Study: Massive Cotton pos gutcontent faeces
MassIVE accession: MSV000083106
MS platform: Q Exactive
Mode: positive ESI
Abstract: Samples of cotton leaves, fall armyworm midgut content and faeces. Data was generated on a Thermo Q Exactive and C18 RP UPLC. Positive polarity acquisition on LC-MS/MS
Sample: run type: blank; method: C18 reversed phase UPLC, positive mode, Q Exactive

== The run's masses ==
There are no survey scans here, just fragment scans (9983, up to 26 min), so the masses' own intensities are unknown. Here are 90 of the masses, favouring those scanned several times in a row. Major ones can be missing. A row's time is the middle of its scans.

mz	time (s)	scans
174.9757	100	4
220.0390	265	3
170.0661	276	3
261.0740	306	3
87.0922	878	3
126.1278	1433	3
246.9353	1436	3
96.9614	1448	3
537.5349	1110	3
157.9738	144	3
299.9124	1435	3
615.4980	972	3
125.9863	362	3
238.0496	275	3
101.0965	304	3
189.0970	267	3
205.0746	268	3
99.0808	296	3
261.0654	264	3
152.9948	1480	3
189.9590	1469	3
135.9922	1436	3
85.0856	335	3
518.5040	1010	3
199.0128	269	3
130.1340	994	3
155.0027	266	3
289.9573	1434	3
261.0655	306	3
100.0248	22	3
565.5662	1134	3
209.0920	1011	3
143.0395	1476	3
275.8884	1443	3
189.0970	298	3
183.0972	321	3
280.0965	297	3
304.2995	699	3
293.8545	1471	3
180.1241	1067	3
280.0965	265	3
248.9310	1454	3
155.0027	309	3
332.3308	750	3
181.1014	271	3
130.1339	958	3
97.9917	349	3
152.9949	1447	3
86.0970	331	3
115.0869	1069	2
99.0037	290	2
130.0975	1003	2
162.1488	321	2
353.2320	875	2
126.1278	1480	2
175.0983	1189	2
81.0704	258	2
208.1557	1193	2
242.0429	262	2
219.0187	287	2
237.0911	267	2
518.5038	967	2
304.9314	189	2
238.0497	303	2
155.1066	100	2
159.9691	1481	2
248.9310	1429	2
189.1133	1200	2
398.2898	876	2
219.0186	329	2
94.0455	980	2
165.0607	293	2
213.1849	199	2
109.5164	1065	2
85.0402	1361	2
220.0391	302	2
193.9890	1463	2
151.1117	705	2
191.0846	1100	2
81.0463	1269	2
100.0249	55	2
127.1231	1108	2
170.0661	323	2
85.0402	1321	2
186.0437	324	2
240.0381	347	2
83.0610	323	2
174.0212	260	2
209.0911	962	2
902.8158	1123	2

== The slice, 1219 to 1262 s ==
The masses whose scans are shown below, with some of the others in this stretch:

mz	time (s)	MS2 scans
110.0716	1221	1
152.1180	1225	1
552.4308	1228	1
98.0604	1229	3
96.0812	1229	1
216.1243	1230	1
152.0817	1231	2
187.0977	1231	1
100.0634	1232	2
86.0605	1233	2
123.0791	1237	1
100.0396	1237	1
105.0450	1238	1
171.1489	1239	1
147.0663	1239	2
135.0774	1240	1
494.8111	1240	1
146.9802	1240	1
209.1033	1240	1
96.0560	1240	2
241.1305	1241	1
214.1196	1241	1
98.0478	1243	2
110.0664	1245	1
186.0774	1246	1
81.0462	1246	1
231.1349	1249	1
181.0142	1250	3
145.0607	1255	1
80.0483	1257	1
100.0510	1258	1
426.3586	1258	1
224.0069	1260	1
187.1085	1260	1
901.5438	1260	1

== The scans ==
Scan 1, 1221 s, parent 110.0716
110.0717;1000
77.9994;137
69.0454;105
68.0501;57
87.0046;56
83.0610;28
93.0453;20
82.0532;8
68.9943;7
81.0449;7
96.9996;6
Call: Composition C5H8N3+; not identified further. Estimated probability 1.00.
Peaks:
  68.0501 C4H6N+
  69.0454 C3H5N2+
  81.0449 C4H5N2+
  83.0610 C4H7N2+
  93.0453 C5H5N2+
  110.0717 C5H8N3+ precursor

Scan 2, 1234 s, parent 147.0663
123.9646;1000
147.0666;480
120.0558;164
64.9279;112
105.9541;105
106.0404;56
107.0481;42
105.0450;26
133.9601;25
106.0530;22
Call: Composition C7H7N4+; not identified further. A better scan would help confirm this. Much of the strong signal is not assigned to this ion.

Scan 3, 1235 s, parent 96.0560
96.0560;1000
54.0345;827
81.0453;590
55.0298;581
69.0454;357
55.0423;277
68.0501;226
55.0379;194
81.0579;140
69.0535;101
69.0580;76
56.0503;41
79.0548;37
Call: Best ion formula, uncertain: C4H6N3+. Estimated probability 0.70.
Peaks:
  54.0345 C3H4N+
  55.0298 C2H3N2+
  56.0503 C3H6N+
  69.0454 C3H5N2+
  96.0560 C4H6N3+ precursor
Structure candidates for C4H5N3 [M+H]+, most likely first:
  2-aminopyrimidine, Nc1ncccn1, p=14%
  other, p=86%

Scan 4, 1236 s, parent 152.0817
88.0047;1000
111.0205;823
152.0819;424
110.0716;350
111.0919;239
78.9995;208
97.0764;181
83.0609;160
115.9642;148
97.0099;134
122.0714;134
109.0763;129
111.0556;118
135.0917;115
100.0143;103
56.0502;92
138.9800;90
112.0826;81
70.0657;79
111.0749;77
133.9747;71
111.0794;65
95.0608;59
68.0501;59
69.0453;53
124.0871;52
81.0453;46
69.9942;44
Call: Composition C7H10N3O+; not identified further. Another ion of the same compound would help confirm this.

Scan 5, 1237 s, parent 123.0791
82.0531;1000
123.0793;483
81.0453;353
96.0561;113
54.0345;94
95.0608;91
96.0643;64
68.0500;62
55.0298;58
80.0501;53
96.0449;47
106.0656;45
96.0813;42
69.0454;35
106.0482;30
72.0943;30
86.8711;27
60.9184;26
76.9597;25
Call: By mass alone: 96.0561 C4H6N3+, 95.0608 C5H7N2+, 81.0453 C4H5N2+, 80.0501 C5H6N+, 68.0500 C4H6N+, 55.0298 C2H3N2+, 54.0345 C3H4N+.

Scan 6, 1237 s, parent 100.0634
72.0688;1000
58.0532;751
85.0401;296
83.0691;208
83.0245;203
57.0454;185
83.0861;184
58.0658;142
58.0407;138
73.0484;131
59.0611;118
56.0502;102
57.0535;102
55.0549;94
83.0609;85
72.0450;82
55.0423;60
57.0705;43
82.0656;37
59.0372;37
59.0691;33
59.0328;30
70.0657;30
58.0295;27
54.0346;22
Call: Precursor loses CO to 72.0688, C2H2O to 58.0532. By mass alone: 85.0401 C3H5N2O+, 83.0609 C4H7N2+, 72.0450 C3H6NO+, 59.0611 C2H7N2+, 58.0658 C3H8N+, 57.0454 C2H5N2+, 56.0502 C3H6N+, 55.0549 C4H7+.

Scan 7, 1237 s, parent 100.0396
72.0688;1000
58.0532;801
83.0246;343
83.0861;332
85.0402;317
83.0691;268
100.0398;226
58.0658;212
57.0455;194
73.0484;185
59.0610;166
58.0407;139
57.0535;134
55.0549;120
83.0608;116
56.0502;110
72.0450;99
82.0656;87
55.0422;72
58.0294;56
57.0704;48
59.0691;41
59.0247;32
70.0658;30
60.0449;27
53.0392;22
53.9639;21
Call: Best ion formula, uncertain: C4H6NO2+. The call may need more than this one scan. Much of the strong signal is not assigned to this ion.

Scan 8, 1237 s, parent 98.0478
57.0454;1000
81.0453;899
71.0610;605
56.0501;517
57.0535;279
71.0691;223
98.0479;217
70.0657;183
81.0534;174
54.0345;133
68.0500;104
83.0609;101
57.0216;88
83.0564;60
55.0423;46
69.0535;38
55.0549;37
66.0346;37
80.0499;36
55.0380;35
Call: By mass alone: 81.0453 C4H5N2+, 68.0500 C4H6N+, 57.0454 C2H5N2+, 56.0501 C3H6N+, 54.0345 C3H4N+.

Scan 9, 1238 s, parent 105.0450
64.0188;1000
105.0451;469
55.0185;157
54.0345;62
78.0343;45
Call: Best ion formula, uncertain: C6H5N2+. May be an in-source fragment. Estimated probability 0.81.
Peaks:
  64.0188 C4H2N+
  78.0343 C5H4N+
  105.0451 C6H5N2+ precursor

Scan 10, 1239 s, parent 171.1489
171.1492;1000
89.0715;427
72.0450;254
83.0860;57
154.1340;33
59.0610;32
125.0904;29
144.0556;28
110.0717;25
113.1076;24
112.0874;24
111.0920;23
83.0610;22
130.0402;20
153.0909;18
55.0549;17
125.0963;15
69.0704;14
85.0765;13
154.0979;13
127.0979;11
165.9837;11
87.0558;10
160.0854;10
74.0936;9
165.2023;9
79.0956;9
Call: Tentatively 3-Cyclohexyl-1,1-dimethylurea, CN(C)C(=O)NC1CCCCC1 (C9H18N2O, [M+H]+). Estimated probability 0.65.
Peaks:
  59.0610 C2H7N2+
  72.0450 C3H6NO+
  83.0610 C4H7N2+
  83.0860 C6H11+
  89.0715 C3H9N2O+
  111.0920 C6H11N2+
  113.1076 C6H13N2+
  171.1492 C9H19N2O+ precursor
Structure candidates for C9H18N2O [M+H]+, most likely first:
  3-Cyclohexyl-1,1-dimethylurea, CN(C)C(=O)NC1CCCCC1, p=65%
  other, p=35%

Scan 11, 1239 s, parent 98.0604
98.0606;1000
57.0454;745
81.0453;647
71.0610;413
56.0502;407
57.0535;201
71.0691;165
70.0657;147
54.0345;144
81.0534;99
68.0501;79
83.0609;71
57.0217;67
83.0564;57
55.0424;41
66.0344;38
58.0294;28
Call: Precursor loses CO to 70.0657, CH2O to 68.0501, C2H2O to 56.0502. By mass alone: 70.0657 C4H8N+, 68.0501 C4H6N+, 66.0344 C4H4N+, 57.0454 C2H5N2+, 56.0502 C3H6N+, 54.0345 C3H4N+. Possible markers: 70.0657 (proline immonium).

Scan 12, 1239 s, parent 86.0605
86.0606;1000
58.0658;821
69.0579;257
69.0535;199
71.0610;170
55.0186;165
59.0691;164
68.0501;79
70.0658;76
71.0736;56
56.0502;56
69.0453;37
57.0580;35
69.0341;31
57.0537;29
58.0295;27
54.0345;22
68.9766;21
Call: Ion C4H8NO+, likely [M+H]+ of C4H7NO; structure open. Estimated probability 0.80.
Peaks:
  55.0186 C3H3O+
  56.0502 C3H6N+
  58.0658 C3H8N+
  68.0501 C4H6N+
  86.0606 C4H8NO+ precursor

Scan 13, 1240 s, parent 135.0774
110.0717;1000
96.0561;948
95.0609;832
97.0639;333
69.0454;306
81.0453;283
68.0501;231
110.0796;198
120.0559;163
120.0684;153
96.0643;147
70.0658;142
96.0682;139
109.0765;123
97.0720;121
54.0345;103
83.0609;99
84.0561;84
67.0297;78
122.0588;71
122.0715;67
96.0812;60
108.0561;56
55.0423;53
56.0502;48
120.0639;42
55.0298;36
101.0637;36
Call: Precursor loses 3 H2O to 81.0453. By mass alone: 122.0715 C6H8N3+, 120.0559 C6H6N3+, 84.0561 C3H6N3+, 83.0609 C4H7N2+, 70.0658 C4H8N+, 69.0454 C3H5N2+, 68.0501 C4H6N+.

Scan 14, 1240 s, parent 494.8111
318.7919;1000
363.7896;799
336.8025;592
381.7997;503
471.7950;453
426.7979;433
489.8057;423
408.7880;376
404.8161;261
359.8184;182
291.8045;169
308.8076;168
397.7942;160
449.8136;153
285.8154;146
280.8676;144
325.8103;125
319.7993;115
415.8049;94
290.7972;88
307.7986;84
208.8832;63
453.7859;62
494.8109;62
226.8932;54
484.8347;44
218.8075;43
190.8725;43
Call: Reads as inorganic or metal-containing ion. Estimated probability 0.80.

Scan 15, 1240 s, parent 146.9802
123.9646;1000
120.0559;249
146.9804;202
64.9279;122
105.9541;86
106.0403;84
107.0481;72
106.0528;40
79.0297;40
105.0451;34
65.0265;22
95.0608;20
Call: Reads as magnesium adduct ion (MgC2H4N2O2Cl+). Estimated probability 0.69.

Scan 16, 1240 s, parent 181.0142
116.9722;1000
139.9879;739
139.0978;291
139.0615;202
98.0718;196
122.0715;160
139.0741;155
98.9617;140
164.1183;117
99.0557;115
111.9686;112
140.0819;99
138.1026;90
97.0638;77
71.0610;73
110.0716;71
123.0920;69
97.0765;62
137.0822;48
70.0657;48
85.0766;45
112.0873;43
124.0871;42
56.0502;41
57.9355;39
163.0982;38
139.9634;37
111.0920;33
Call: Reads as nickel adduct ion (NiC6H9N3+). A better scan would help confirm this. Estimated probability 0.71.

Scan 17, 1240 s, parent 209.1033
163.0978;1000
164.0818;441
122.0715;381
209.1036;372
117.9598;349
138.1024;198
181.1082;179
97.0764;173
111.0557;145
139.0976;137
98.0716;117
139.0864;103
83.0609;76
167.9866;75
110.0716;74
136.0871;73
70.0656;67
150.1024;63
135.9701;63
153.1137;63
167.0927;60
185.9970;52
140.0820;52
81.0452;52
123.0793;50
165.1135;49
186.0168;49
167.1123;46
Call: Ion C9H13N4O2+, likely [M+H]+ of C9H12N4O2; structure open. Estimated probability 0.78.
Peaks:
  70.0656 C4H8N+
  81.0452 C4H5N2+
  83.0609 C4H7N2+
  97.0764 C5H9N2+
  98.0716 C4H8N3+
  110.0716 C5H8N3+
  111.0557 C5H7N2O+
  122.0715 C6H8N3+
  136.0871 C7H10N3+
  138.1024 C7H12N3+
  139.0864 C7H11N2O+
  139.0976 C6H11N4+
  140.0820 C6H10N3O+
  150.1024 C8H12N3+
  153.1137 C7H13N4+
  163.0978 C8H11N4+
  164.0818 C8H10N3O+
  165.1135 C8H13N4+
  167.0927 C7H11N4O+
  181.1082 C8H13N4O+
  209.1036 C9H13N4O2+ precursor

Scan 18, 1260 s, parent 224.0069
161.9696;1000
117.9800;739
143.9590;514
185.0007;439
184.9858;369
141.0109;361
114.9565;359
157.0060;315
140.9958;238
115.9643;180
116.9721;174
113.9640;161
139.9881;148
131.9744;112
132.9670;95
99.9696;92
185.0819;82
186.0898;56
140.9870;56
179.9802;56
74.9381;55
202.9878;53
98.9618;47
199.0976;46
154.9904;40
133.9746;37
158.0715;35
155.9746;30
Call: Reads as inorganic or metal-containing ion. Estimated probability 0.80.

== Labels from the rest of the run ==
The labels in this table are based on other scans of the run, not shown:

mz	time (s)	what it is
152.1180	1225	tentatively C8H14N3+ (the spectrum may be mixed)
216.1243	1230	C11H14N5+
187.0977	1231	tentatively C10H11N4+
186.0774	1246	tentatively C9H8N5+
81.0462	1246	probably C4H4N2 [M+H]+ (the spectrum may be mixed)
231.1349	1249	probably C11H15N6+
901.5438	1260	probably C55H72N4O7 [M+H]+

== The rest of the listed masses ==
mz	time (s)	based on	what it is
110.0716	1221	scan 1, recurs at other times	C5H8N3+ (perhaps background, or a peak's tail)
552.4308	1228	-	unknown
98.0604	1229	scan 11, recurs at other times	unknown (perhaps background, or a peak's tail)
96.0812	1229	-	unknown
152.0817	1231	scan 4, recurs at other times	probably C7H10N3O+ (perhaps background, or a peak's tail)
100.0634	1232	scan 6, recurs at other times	unknown (perhaps background, or a peak's tail)
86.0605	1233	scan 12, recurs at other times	probably C4H7NO [M+H]+ (perhaps background, or a peak's tail)
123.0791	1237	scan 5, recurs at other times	unknown (perhaps background, or a peak's tail)
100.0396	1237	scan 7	tentatively C4H6NO2+ (the spectrum may be mixed)
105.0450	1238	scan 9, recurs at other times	tentatively C6H5N2+ (perhaps background, or a peak's tail)
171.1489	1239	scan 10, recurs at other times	tentatively 3-Cyclohexyl-1,1-dimethylurea, C9H18N2O [M+H]+ (perhaps background, or a peak's tail)
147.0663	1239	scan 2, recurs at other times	probably C7H7N4+ (the spectrum may be mixed) (perhaps background, or a peak's tail)
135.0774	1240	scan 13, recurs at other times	unknown (perhaps background, or a peak's tail)
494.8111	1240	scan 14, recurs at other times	probably an inorganic or metal-containing ion (perhaps background, or a peak's tail)
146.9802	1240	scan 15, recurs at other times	probably a magnesium adduct ion (perhaps background, or a peak's tail)
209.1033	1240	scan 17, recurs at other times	probably C9H12N4O2 [M+H]+ (perhaps background, or a peak's tail)
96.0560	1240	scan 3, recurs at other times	tentatively C4H6N3+ (perhaps background, or a peak's tail)
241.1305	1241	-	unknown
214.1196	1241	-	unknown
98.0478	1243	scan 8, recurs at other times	unknown (perhaps background, or a peak's tail)
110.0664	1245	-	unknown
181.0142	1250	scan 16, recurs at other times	probably a nickel adduct ion (perhaps background, or a peak's tail)
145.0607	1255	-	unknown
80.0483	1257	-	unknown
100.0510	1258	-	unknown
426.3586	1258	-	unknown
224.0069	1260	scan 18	probably an inorganic or metal-containing ion
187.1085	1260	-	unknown